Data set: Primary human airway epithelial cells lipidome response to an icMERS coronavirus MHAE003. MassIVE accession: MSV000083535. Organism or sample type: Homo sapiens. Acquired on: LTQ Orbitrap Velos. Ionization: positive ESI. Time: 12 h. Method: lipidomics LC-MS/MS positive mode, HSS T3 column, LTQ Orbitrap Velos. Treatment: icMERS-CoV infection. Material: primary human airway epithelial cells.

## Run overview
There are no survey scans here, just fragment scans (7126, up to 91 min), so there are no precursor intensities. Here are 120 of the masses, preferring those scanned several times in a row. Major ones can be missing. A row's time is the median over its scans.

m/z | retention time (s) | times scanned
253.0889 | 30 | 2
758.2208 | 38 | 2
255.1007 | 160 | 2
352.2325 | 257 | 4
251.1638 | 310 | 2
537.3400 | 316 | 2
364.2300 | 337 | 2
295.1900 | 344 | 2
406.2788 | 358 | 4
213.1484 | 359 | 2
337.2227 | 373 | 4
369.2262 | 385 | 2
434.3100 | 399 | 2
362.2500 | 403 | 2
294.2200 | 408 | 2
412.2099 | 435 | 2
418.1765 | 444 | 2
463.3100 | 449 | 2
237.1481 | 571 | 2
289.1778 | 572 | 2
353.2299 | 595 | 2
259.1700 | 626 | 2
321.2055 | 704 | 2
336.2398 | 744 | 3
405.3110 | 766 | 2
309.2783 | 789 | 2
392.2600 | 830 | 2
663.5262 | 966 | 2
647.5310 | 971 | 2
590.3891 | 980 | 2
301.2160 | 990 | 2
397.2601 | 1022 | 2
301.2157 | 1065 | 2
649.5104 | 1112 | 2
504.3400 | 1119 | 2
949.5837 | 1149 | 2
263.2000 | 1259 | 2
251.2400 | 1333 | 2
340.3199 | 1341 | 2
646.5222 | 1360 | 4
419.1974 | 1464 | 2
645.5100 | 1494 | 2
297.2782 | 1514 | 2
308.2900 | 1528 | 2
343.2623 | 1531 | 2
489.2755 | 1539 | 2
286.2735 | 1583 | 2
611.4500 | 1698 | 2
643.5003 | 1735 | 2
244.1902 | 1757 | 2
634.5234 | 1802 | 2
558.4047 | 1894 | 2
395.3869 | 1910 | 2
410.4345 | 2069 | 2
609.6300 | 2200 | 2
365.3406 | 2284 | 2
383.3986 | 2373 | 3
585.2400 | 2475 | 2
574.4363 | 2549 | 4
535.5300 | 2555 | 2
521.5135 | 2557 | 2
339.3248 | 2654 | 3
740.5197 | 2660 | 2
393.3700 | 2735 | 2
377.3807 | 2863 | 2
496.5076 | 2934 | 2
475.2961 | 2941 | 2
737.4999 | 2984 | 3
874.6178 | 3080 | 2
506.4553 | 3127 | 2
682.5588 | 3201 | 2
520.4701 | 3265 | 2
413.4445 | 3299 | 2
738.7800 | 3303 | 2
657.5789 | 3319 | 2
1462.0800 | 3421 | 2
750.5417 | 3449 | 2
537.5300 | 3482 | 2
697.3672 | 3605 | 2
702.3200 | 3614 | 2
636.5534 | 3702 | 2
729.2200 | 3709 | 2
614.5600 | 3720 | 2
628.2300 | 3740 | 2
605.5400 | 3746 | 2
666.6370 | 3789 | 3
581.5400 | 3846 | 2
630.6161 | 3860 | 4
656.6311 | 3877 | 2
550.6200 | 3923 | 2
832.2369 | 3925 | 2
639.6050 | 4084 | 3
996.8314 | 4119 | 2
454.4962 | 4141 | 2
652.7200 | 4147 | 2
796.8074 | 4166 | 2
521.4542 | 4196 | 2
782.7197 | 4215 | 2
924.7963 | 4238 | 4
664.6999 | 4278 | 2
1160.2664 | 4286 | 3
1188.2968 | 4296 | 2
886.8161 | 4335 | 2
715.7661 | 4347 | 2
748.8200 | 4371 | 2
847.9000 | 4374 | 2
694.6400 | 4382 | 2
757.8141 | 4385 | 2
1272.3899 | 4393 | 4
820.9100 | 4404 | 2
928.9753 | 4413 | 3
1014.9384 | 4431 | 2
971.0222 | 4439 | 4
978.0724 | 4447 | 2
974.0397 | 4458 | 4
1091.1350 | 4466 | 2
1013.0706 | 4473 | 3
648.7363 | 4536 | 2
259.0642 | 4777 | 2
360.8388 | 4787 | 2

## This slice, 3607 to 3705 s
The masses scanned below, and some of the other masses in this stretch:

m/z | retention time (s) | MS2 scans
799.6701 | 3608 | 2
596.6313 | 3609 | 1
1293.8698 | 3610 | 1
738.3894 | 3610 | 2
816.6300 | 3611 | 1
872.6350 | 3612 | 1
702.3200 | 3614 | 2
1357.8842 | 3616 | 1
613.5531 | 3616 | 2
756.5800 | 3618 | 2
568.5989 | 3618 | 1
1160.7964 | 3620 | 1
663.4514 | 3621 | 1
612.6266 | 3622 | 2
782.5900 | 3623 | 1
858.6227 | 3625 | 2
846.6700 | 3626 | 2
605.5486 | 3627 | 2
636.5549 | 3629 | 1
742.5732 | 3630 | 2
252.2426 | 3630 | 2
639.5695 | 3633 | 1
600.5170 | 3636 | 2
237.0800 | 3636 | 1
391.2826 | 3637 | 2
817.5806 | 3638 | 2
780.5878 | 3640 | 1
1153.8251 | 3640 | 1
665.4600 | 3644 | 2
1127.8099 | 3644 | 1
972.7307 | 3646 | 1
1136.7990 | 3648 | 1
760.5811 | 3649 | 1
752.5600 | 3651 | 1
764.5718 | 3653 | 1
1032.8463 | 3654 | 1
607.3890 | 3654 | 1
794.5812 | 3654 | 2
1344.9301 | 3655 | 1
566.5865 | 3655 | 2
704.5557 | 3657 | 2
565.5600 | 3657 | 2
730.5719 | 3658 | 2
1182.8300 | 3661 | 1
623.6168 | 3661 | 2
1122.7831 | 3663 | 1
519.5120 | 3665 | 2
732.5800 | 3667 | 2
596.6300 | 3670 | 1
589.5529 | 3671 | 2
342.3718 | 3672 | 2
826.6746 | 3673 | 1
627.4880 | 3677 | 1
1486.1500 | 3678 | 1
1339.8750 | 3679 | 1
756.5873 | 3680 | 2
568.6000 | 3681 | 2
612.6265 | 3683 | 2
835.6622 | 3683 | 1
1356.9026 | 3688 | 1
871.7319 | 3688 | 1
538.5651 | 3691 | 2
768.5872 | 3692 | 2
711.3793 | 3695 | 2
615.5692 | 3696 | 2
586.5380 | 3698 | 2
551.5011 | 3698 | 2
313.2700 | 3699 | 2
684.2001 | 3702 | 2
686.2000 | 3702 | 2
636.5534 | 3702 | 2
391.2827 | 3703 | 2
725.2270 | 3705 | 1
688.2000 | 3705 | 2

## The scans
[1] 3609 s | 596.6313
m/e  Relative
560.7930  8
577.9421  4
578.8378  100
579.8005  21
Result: Best ion formula, uncertain: C39H82NO2+.

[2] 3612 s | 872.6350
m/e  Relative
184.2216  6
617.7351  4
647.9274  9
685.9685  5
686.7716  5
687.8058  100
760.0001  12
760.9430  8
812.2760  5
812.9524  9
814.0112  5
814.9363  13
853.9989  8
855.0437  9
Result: Best ion formula, uncertain: C48H91NO10P+. A better scan would help confirm this. Some main peaks are unassigned, so the spectrum may be mixed.

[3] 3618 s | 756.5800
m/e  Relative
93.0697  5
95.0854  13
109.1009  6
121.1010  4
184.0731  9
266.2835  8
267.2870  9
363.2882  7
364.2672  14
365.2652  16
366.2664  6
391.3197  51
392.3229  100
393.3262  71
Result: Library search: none. Formula: undetermined. Fragments with one fitting formula: 109.1009 C8H13+, 95.0854 C7H11+, 93.0697 C7H9+.

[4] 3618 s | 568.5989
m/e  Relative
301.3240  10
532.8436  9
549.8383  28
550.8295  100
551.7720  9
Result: Best ion formula, uncertain: C37H78NO2+. A better scan would help confirm this.

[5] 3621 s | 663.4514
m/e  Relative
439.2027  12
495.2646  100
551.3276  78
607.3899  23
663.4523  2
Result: Likely Tris(2,4-di-tert-butylphenyl)phosphate, CC(C)(C)c1ccc(OP(=O)(Oc2ccc(C(C)(C)C)cc2C(C)(C)C)Oc2ccc(C(C)(C)C)cc2C(C)(C)C)c(C(C)(C)C)c1 (C42H63O4P, [M+H]+). Confidence 0.80.
Possible structures for C42H63O4P [M+H]+ (probability): Tris(2,4-di-tert-butylphenyl)phosphate, CC(C)(C)c1ccc(OP(=O)(Oc2ccc(C(C)(C)C)cc2C(C)(C)C)Oc2ccc(C(C)(C)C)cc2C(C)(C)C)c(C(C)(C)C)c1: 0.80; tris(3,5-ditert-butylphenyl) phosphate, CC(C)(C)c1cc(OP(=O)(Oc2cc(C(C)(C)C)cc(C(C)(C)C)c2)Oc2cc(C(C)(C)C)cc(C(C)(C)C)c2)cc(C(C)(C)C)c1: 0.04; other: 0.16

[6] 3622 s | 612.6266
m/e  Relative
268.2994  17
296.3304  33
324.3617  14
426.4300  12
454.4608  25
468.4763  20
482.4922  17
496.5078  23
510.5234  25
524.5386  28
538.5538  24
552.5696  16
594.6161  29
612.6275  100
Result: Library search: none. Candidate ion formulas, none certain: C39H82NO3+, score 0.90. Top candidate: [M+H]+ of C39H81NO3. Precursor loses H2O to 594.6161.

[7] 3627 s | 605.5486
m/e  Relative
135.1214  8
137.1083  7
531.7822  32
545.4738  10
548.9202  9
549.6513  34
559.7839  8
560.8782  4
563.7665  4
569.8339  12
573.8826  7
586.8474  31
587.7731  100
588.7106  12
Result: Best ion formula, uncertain: C39H73O4+.

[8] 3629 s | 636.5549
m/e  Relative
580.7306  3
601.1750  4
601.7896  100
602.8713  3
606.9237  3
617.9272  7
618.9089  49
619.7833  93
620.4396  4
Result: Composition C39H74NO5+; not identified further. A better scan would help confirm this. Some main peaks are unassigned, so the spectrum may be mixed.

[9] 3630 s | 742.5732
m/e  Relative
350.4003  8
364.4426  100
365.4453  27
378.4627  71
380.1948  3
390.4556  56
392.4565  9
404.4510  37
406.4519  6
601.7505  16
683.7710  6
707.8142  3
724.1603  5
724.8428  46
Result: Best ion formula, uncertain: C42H81NO7P+. Some main peaks are unassigned, so the spectrum may be mixed.

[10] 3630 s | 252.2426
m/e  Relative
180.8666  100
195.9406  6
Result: Composition C15H30N3+; not identified further. A better scan would help confirm this. Some main peaks are unassigned, so the spectrum may be mixed.

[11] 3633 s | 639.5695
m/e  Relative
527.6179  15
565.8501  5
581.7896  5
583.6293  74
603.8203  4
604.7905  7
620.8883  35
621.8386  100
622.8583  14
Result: Reads as inorganic or metal-containing ion. Confidence 0.80.

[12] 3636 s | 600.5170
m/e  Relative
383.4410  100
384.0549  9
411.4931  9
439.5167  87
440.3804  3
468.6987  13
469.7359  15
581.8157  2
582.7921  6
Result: Composition C35H70NO6+; not identified further. A better scan would help confirm this. Some main peaks are unassigned, so the spectrum may be mixed.

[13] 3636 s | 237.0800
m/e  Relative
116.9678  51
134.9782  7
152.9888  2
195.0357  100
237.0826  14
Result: Reads as inorganic or metal-containing ion. Confidence 0.93.

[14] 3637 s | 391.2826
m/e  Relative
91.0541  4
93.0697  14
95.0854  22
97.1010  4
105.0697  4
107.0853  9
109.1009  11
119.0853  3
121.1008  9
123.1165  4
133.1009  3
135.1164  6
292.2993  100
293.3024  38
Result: Best ion formula, uncertain: C24H39O4+. A better scan would help confirm this. Some main peaks are unassigned, so the spectrum may be mixed.

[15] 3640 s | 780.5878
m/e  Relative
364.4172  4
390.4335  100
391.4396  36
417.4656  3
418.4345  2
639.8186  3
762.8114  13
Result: Best ion formula, uncertain: C45H83NO7P+. Some main peaks are unassigned, so the spectrum may be mixed.

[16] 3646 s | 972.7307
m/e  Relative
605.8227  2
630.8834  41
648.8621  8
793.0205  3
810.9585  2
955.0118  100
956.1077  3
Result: Composition C54H102NO13+; not identified further. A better scan would help confirm this. Some main peaks are unassigned, so the spectrum may be mixed.

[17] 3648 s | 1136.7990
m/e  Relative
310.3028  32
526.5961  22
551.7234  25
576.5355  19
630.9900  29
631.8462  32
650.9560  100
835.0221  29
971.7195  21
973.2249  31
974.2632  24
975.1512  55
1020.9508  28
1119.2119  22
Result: Best ion formula, uncertain: C60H114NO18+. Some main peaks are unassigned, so the spectrum may be mixed.

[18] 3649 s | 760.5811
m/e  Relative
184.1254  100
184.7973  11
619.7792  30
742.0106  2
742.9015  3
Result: Best ion formula, uncertain: C42H83NO8P+. Confidence 0.85.

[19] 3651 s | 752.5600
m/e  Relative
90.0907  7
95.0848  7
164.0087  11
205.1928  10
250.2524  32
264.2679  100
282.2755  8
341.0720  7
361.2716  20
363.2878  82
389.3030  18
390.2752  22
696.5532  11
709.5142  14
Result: Best ion formula, uncertain: C43H79NO7P+. Confidence 0.51.

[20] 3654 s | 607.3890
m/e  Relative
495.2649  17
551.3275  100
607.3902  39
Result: Ion C38H56O4P+, likely [M+H]+ of C38H55O4P; structure open. A better scan would help confirm this. Confidence 0.75.
Possible structures for C38H55O4P [M+H]+ (probability): CC(C)(C)c1ccc(OP(=O)(Oc2ccc(C(C)(C)C)cc2C(C)(C)C)Oc2ccc(C(C)(C)C)cc2C(C)(C)C)cc1 (in silico): 0.11; (2-tert-butylphenyl) bis(2,4-ditert-butylphenyl) phosphate, CC(C)(C)c1ccc(OP(=O)(Oc2ccccc2C(C)(C)C)Oc2ccc(C(C)(C)C)cc2C(C)(C)C)c(C(C)(C)C)c1: 0.05; other: 0.84

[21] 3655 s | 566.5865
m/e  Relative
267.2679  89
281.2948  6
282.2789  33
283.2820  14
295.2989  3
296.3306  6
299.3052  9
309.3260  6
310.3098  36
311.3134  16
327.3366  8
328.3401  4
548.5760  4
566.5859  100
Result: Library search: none. Candidate ion formulas, none certain: C37H76NO2+, score 0.74. Top candidate: [M+H]+ of C37H75NO2.

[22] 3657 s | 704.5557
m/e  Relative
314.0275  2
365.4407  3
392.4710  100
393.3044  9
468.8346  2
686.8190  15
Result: Composition C39H79NO7P+; not identified further. A better scan would help confirm this.

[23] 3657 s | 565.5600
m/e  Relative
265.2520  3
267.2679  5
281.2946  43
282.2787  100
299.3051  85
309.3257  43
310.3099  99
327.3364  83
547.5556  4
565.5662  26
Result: Likely N-[2-(hexadecanoylamino)ethyl]octadecanamide, CCCCCCCCCCCCCCCCCC(=O)NCCNC(=O)CCCCCCCCCCCCCCC or a close isomer (C36H72N2O2, [M+H]+). Confidence 0.73.

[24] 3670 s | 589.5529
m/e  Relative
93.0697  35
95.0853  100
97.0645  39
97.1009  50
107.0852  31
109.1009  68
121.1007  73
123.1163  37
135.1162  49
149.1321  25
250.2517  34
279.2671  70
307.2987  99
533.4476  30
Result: Composition C39H73O3+; not identified further. Confidence 0.99.

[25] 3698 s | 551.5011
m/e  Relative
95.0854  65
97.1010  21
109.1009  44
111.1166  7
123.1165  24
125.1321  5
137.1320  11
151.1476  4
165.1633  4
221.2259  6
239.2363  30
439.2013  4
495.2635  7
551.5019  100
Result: Composition C35H67O4+; not identified further. Confidence 1.00. Likely class: Glycerolipids.

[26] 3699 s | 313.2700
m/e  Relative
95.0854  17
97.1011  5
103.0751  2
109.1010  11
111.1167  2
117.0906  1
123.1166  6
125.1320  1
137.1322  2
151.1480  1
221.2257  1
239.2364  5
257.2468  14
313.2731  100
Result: A weak lead: MG 16:0, C19H38O4, [M+H-H2O]+. A better scan would help confirm this. Confidence 0.51.

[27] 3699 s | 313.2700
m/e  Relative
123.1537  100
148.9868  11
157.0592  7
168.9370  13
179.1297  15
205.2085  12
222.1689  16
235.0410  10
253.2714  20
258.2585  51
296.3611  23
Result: Best ion formula, uncertain: C19H37O3+. A better scan would help confirm this. Some main peaks are unassigned, so the spectrum may be mixed.

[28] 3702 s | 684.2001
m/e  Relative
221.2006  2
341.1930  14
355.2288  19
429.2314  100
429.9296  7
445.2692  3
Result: Reads as siloxane background ion. A better scan would help confirm this. Confidence 0.93.

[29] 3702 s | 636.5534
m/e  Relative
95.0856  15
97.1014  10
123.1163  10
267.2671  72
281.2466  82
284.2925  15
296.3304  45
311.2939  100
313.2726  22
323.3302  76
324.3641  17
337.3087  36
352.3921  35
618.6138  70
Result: Best ion formula, uncertain: C39H74NO5+. Confidence 0.58.

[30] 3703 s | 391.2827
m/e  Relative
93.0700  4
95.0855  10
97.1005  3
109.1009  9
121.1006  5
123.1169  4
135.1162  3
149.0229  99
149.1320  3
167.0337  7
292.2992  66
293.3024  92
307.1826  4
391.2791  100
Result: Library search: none. Formula: undetermined. Fragments with one fitting formula: 109.1009 C8H13+, 95.0855 C7H11+.

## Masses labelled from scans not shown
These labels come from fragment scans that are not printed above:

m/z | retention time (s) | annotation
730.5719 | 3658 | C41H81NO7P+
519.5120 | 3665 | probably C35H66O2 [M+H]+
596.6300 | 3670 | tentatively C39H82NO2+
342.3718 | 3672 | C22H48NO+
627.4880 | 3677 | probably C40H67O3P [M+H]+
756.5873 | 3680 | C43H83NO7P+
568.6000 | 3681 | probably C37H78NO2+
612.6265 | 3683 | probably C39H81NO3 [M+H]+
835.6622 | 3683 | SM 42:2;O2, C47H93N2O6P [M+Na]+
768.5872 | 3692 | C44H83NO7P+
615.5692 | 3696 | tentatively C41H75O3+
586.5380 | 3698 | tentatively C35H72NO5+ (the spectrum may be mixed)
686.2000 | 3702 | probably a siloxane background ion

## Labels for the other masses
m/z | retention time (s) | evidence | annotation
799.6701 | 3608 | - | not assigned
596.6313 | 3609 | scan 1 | tentatively C39H82NO2+
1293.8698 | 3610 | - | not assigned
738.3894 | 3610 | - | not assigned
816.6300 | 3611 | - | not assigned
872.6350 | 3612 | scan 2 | tentatively C48H91NO10P+ (the spectrum may be mixed)
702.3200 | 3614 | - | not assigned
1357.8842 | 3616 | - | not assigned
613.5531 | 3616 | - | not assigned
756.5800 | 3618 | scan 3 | not assigned
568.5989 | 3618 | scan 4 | tentatively C37H78NO2+
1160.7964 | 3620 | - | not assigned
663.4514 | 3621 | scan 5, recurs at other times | likely Tris(2,4-di-tert-butylphenyl)phosphate, C42H63O4P [M+H]+, usually a lab contaminant (perhaps background, or a peak's tail)
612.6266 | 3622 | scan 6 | not assigned
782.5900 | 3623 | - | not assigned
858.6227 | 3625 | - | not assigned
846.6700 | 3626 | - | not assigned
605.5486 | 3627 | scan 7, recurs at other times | tentatively C39H73O4+ (perhaps background, or a peak's tail)
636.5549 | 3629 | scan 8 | probably C39H74NO5+ (the spectrum may be mixed)
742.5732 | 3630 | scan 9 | tentatively C42H81NO7P+ (the spectrum may be mixed)
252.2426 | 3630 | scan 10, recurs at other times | probably C15H30N3+ (the spectrum may be mixed) (perhaps background, or a peak's tail)
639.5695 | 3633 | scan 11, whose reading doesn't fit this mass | not assigned
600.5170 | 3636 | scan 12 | probably C35H70NO6+ (the spectrum may be mixed)
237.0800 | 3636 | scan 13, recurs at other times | probably an inorganic or metal-containing ion (perhaps background, or a peak's tail)
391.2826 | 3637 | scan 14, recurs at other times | tentatively C24H39O4+ (the spectrum may be mixed) (perhaps background, or a peak's tail)
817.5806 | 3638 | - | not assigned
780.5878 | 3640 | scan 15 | tentatively C45H83NO7P+ (the spectrum may be mixed)
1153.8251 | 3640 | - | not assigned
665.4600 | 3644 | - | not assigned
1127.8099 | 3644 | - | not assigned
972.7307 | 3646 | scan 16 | probably C54H102NO13+ (the spectrum may be mixed)
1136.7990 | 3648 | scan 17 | tentatively C60H114NO18+ (the spectrum may be mixed)
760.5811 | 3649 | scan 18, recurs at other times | tentatively C42H83NO8P+ (perhaps background, or a peak's tail)
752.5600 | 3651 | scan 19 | tentatively C43H79NO7P+
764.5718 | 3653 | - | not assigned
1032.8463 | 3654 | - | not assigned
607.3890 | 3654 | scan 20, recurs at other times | probably C38H55O4P [M+H]+ (perhaps background, or a peak's tail)
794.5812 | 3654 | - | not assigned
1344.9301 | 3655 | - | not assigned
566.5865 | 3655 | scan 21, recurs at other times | not assigned (perhaps background, or a peak's tail)
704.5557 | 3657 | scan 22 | probably C39H79NO7P+
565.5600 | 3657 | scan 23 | likely N-[2-(hexadecanoylamino)ethyl]octadecanamide or an isomer, C36H72N2O2 [M+H]+, usually a lab contaminant
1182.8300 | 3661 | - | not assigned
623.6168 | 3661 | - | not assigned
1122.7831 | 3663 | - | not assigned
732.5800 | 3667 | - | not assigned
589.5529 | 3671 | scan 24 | C39H73O3+
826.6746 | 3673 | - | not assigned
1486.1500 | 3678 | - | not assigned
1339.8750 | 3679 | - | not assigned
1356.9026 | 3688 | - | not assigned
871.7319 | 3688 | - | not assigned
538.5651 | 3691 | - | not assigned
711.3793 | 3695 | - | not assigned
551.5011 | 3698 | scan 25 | C35H67O4+
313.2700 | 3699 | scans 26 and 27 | tentatively MG 16:0, C19H38O4 [M+H-H2O]+
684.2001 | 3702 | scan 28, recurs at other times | probably a siloxane background ion (perhaps background, or a peak's tail)
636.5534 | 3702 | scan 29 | tentatively C39H74NO5+
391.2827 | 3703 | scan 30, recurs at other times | not assigned (perhaps background, or a peak's tail)
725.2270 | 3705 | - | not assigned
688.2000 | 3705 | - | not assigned